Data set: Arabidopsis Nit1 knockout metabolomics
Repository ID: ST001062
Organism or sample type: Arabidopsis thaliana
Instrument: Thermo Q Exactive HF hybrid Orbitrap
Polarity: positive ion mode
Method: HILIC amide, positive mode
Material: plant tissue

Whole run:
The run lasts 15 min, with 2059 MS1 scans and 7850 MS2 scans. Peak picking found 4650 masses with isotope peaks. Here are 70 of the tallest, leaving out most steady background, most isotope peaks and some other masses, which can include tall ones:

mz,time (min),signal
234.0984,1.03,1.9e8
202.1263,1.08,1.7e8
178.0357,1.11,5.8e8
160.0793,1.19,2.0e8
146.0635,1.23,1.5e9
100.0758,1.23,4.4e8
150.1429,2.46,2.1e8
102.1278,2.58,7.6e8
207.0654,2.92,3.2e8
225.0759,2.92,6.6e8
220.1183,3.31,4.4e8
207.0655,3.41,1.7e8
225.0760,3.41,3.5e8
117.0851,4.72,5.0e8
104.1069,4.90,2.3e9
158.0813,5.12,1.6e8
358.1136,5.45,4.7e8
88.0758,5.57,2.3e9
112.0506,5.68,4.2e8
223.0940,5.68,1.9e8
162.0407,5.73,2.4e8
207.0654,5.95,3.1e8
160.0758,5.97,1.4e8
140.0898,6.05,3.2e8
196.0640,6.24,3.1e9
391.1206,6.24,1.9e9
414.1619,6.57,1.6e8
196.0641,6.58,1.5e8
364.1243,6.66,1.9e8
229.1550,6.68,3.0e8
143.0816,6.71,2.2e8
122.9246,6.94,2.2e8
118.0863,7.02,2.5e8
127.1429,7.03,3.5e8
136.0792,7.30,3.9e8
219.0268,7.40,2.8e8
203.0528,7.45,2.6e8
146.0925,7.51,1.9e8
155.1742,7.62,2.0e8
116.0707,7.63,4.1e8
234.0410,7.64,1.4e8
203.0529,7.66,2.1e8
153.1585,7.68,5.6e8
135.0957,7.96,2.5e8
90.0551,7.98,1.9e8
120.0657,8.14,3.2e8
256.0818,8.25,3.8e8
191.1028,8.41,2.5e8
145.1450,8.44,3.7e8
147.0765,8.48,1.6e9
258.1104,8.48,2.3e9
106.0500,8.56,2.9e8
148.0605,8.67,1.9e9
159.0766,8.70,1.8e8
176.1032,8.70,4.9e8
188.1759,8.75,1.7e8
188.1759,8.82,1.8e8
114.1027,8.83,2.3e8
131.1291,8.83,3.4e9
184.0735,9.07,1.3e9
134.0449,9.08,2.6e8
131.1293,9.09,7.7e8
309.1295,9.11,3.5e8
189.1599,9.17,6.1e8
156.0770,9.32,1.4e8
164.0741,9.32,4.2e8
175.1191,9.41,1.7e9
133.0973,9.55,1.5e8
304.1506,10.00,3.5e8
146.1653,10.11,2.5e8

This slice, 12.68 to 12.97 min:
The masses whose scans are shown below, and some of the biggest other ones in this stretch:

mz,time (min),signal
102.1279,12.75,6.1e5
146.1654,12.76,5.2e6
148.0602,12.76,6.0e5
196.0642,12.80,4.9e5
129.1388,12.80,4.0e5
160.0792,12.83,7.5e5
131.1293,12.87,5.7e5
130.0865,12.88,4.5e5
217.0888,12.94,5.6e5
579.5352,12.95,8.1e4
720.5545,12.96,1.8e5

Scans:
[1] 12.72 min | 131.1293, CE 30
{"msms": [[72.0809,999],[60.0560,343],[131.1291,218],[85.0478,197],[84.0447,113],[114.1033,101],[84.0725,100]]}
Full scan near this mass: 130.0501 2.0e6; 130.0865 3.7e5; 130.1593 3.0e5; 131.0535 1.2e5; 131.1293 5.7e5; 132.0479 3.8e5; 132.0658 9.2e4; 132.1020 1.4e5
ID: [M+H]+ of C5H14N4; best candidate, uncertain: Agmatine, N=C(N)NCCCCN. Estimated probability 0.69. Likely class: Organonitrogen compounds.
Annotated peaks: m/z 131.1291 precursor; m/z 114.1033 C5H12N3+ loss of NH3; m/z 72.0809 C4H10N+ loss of CH5N3
Ranked candidates for C5H14N4 [M+H]+: Agmatine, N=C(N)NCCCCN 0.69; other 0.31

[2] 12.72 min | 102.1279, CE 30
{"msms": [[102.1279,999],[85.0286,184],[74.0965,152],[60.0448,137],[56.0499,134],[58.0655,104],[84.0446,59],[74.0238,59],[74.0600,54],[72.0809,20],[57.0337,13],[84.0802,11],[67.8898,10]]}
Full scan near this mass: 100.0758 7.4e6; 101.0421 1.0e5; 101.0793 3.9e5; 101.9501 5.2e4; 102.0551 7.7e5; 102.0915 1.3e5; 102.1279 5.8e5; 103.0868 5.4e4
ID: Composition C6H16N+; not identified further. The spectrum may be mixed.

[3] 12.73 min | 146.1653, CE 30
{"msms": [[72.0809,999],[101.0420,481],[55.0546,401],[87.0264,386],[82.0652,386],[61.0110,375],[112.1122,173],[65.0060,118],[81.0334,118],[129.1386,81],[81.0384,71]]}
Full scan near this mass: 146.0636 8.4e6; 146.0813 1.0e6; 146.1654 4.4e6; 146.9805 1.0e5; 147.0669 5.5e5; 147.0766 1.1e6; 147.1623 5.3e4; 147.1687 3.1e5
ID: [M+H]+ of C7H19N3; best candidate, uncertain: spermidine, NCCCCNCCCN. Some main peaks are unassigned, so the spectrum may be mixed. The spectrum may be mixed.

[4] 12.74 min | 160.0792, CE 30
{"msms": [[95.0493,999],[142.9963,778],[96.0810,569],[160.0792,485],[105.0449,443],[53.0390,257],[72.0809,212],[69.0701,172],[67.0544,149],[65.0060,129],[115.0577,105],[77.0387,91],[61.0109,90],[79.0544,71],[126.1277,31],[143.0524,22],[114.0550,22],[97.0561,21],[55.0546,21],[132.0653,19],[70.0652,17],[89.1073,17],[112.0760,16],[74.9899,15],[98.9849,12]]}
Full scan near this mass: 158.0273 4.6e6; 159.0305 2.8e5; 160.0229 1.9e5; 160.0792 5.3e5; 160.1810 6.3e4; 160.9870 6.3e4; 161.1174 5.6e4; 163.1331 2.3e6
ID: [M+H]+ of C7H13NOS; best candidate, uncertain: 6-methylsulfinylhexanenitrile, C[S+]([O-])CCCCCC#N. Estimated probability 0.52.
Annotated peaks: m/z 160.0792 precursor; m/z 115.0577 C6H11S+ loss of CH3NO; m/z 96.0810 C6H10N+ loss of CH4OS; m/z 95.0493 C6H7O+; m/z 79.0544 C6H7+; m/z 77.0387 C6H5+; m/z 72.0809 C4H10N+ loss of C3H4OS; m/z 69.0701 C5H9+ loss of C2H5NOS; m/z 67.0544 C5H7+ loss of C2H7NOS; m/z 65.0060 CH5OS+ loss of C6H9N; m/z 61.0109 C2H5S+ loss of C5H9NO; m/z 53.0390 C4H5+ loss of C3H9NOS
Ranked candidates for C7H13NOS [M+H]+: 6-methylsulfinylhexanenitrile, C[S+]([O-])CCCCCC#N 0.52; 6-(methylthio)hexanenitrile oxide, CSCCCCCC#[N+][O-] 0.07; other 0.41

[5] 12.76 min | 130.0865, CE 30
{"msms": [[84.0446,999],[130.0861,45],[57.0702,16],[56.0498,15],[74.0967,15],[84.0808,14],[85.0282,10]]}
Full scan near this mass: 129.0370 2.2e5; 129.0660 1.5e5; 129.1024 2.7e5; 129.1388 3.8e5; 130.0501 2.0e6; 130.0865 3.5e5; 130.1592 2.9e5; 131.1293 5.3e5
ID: [M+H]+ of C6H11NO2; best candidate, uncertain: Pipecolic acid, O=C(O)C1CCCCN1. Estimated probability 0.65. Likely class: Carboxylic acids and derivatives. The spectrum may be mixed.
Annotated peaks: m/z 130.0861 precursor; m/z 84.0446 C4H6NO+ loss of C2H6O
Ranked candidates for C6H11NO2 [M+H]+: Pipecolic acid, O=C(O)C1CCCCN1 0.65; other 0.35

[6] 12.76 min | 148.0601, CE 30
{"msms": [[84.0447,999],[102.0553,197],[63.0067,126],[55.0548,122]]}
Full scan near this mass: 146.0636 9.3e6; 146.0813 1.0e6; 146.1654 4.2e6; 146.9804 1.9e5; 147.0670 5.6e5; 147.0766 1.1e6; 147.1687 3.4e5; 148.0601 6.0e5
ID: Best ion formula, uncertain: C5H10NO4+. Estimated probability 0.81.
Annotated peaks: m/z 102.0553 C4H8NO2+ loss of CH2O2; m/z 84.0447 C4H6NO+ loss of CH2O2 + H2O; m/z 55.0548 C4H7+ loss of CH3NO4
Ranked candidates for C5H9NO4 [M+H]+: glutamic acid, NC(CCC(=O)O)C(=O)O 0.28; other 0.72

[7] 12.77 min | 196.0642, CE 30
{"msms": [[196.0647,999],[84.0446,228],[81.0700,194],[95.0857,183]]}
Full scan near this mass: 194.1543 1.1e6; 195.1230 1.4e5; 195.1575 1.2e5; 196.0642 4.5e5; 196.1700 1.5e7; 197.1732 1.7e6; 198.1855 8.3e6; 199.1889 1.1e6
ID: Likely MES, O=S(=O)(O)CCN1CCOCC1 (C6H13NO4S, [M+H]+). A better scan would help confirm this. Estimated probability 0.88. The spectrum may be mixed.
Annotated peaks: m/z 196.0647 precursor; m/z 84.0446 C4H6NO+; m/z 81.0700 C6H9+
Ranked candidates for C6H13NO4S [M+H]+: MES, O=S(=O)(O)CCN1CCOCC1 0.88; other 0.12

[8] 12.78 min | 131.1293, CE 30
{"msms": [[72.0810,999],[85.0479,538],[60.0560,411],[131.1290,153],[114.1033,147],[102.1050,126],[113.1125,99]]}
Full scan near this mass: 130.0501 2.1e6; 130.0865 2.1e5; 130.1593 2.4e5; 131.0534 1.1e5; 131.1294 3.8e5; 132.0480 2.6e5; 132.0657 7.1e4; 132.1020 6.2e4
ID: [M+H]+ of C5H14N4; best candidate, uncertain: Agmatine, N=C(N)NCCCCN. Estimated probability 0.69. Likely class: Organonitrogen compounds.
Annotated peaks: m/z 131.1290 precursor; m/z 114.1033 C5H12N3+ loss of NH3; m/z 72.0810 C4H10N+ loss of CH5N3
Ranked candidates for C5H14N4 [M+H]+: Agmatine, N=C(N)NCCCCN 0.69; other 0.31

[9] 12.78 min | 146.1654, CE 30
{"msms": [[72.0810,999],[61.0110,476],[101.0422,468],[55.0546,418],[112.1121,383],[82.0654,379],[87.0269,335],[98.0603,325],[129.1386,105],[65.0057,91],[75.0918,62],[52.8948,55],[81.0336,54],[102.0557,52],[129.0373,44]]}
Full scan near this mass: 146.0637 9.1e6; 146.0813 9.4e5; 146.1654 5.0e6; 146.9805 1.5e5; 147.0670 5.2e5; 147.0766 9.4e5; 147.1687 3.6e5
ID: [M+H]+ of C7H19N3; best candidate, uncertain: spermidine, NCCCCNCCCN. Some main peaks are unassigned, so the spectrum may be mixed. The spectrum may be mixed.

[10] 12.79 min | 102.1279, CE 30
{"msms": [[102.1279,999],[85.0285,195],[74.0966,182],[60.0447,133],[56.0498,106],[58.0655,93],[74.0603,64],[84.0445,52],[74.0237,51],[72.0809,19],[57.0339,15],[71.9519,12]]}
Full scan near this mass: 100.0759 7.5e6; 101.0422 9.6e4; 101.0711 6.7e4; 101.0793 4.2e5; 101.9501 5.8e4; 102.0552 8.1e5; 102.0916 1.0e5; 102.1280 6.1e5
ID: Composition C6H16N+; not identified further. The spectrum may be mixed.

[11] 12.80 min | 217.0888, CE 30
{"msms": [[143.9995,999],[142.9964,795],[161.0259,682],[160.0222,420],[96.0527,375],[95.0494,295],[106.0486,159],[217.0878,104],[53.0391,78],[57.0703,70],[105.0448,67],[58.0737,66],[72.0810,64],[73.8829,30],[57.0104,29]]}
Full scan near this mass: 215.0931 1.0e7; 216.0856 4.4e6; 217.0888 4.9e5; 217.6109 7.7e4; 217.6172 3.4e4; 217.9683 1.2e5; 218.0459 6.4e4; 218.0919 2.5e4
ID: Probably not a sample metabolite as such: magnesium adduct ion, MgC4H16N3O4Na+. Estimated probability 0.55.

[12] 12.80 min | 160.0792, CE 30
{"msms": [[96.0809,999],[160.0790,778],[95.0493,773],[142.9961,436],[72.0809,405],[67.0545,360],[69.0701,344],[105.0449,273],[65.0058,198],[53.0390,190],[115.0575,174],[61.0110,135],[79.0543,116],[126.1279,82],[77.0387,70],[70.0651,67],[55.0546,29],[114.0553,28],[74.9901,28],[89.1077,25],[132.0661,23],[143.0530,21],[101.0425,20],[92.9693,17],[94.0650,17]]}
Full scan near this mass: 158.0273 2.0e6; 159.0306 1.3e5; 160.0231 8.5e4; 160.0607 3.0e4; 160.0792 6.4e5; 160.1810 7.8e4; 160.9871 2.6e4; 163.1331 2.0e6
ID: [M+H]+ of C7H13NOS; best candidate, uncertain: 6-methylsulfinylhexanenitrile, C[S+]([O-])CCCCCC#N. Estimated probability 0.51.
Annotated peaks: m/z 160.0790 precursor; m/z 115.0575 C6H11S+ loss of CH3NO; m/z 96.0809 C6H10N+ loss of CH4OS; m/z 95.0493 C6H7O+; m/z 79.0543 C6H7+; m/z 77.0387 C6H5+; m/z 72.0809 C4H10N+ loss of C3H4OS; m/z 70.0651 C4H8N+ loss of C3H6OS; m/z 69.0701 C5H9+ loss of C2H5NOS; m/z 67.0545 C5H7+ loss of C2H7NOS; m/z 65.0058 CH5OS+ loss of C6H9N; m/z 61.0110 C2H5S+ loss of C5H9NO; m/z 53.0390 C4H5+ loss of C3H9NOS
Ranked candidates for C7H13NOS [M+H]+: 6-methylsulfinylhexanenitrile, C[S+]([O-])CCCCCC#N 0.51; 6-(methylthio)hexanenitrile oxide, CSCCCCCC#[N+][O-] 0.07; other 0.42

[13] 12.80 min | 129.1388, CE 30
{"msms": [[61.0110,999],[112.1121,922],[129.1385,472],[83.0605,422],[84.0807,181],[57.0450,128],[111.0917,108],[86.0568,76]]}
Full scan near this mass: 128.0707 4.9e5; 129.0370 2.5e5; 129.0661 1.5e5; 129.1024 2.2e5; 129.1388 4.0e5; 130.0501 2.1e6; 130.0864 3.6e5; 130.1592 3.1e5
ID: Composition C7H17N2+; not identified further. A better scan would help confirm this. The spectrum may be mixed.

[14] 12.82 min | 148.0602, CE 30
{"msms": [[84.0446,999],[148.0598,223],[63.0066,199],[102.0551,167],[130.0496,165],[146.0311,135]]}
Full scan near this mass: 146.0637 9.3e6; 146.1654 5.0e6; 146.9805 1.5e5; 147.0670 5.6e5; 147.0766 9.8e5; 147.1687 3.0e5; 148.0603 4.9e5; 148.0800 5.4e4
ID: Likely glutamic acid, NC(CCC(=O)O)C(=O)O (C5H9NO4, [M+H]+). Estimated probability 0.82. Likely class: Carboxylic acids and derivatives. A better scan would help confirm this.
Annotated peaks: m/z 148.0598 precursor; m/z 130.0496 C5H8NO3+ loss of H2O; m/z 102.0551 C4H8NO2+ loss of CH2O2; m/z 84.0446 C4H6NO+ loss of CH2O2 + H2O
Ranked candidates for C5H9NO4 [M+H]+: glutamic acid, NC(CCC(=O)O)C(=O)O 0.82; other 0.18

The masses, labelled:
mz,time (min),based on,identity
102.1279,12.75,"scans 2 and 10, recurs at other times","probably C6H16N+ (the spectrum may be mixed) (perhaps background, or a peak's tail)"
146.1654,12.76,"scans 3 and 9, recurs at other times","tentatively spermidine, C7H19N3 [M+H]+ (the spectrum may be mixed) (perhaps background, or a peak's tail)"
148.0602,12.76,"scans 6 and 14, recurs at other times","likely glutamic acid, C5H9NO4 [M+H]+ (perhaps background, or a peak's tail)"
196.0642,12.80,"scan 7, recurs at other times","likely MES, C6H13NO4S [M+H]+ (the spectrum may be mixed), usually a lab contaminant (perhaps background, or a peak's tail)"
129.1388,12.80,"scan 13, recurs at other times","probably C7H17N2+ (the spectrum may be mixed) (perhaps background, or a peak's tail)"
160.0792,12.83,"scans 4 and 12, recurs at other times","tentatively 6-methylsulfinylhexanenitrile, C7H13NOS [M+H]+ (perhaps background, or a peak's tail)"
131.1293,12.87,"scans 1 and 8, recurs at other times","tentatively Agmatine, C5H14N4 [M+H]+ (perhaps background, or a peak's tail)"
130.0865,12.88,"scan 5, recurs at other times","tentatively Pipecolic acid, C6H11NO2 [M+H]+ (the spectrum may be mixed) (perhaps background, or a peak's tail)"
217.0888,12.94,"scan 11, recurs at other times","probably a magnesium adduct ion (perhaps background, or a peak's tail)"
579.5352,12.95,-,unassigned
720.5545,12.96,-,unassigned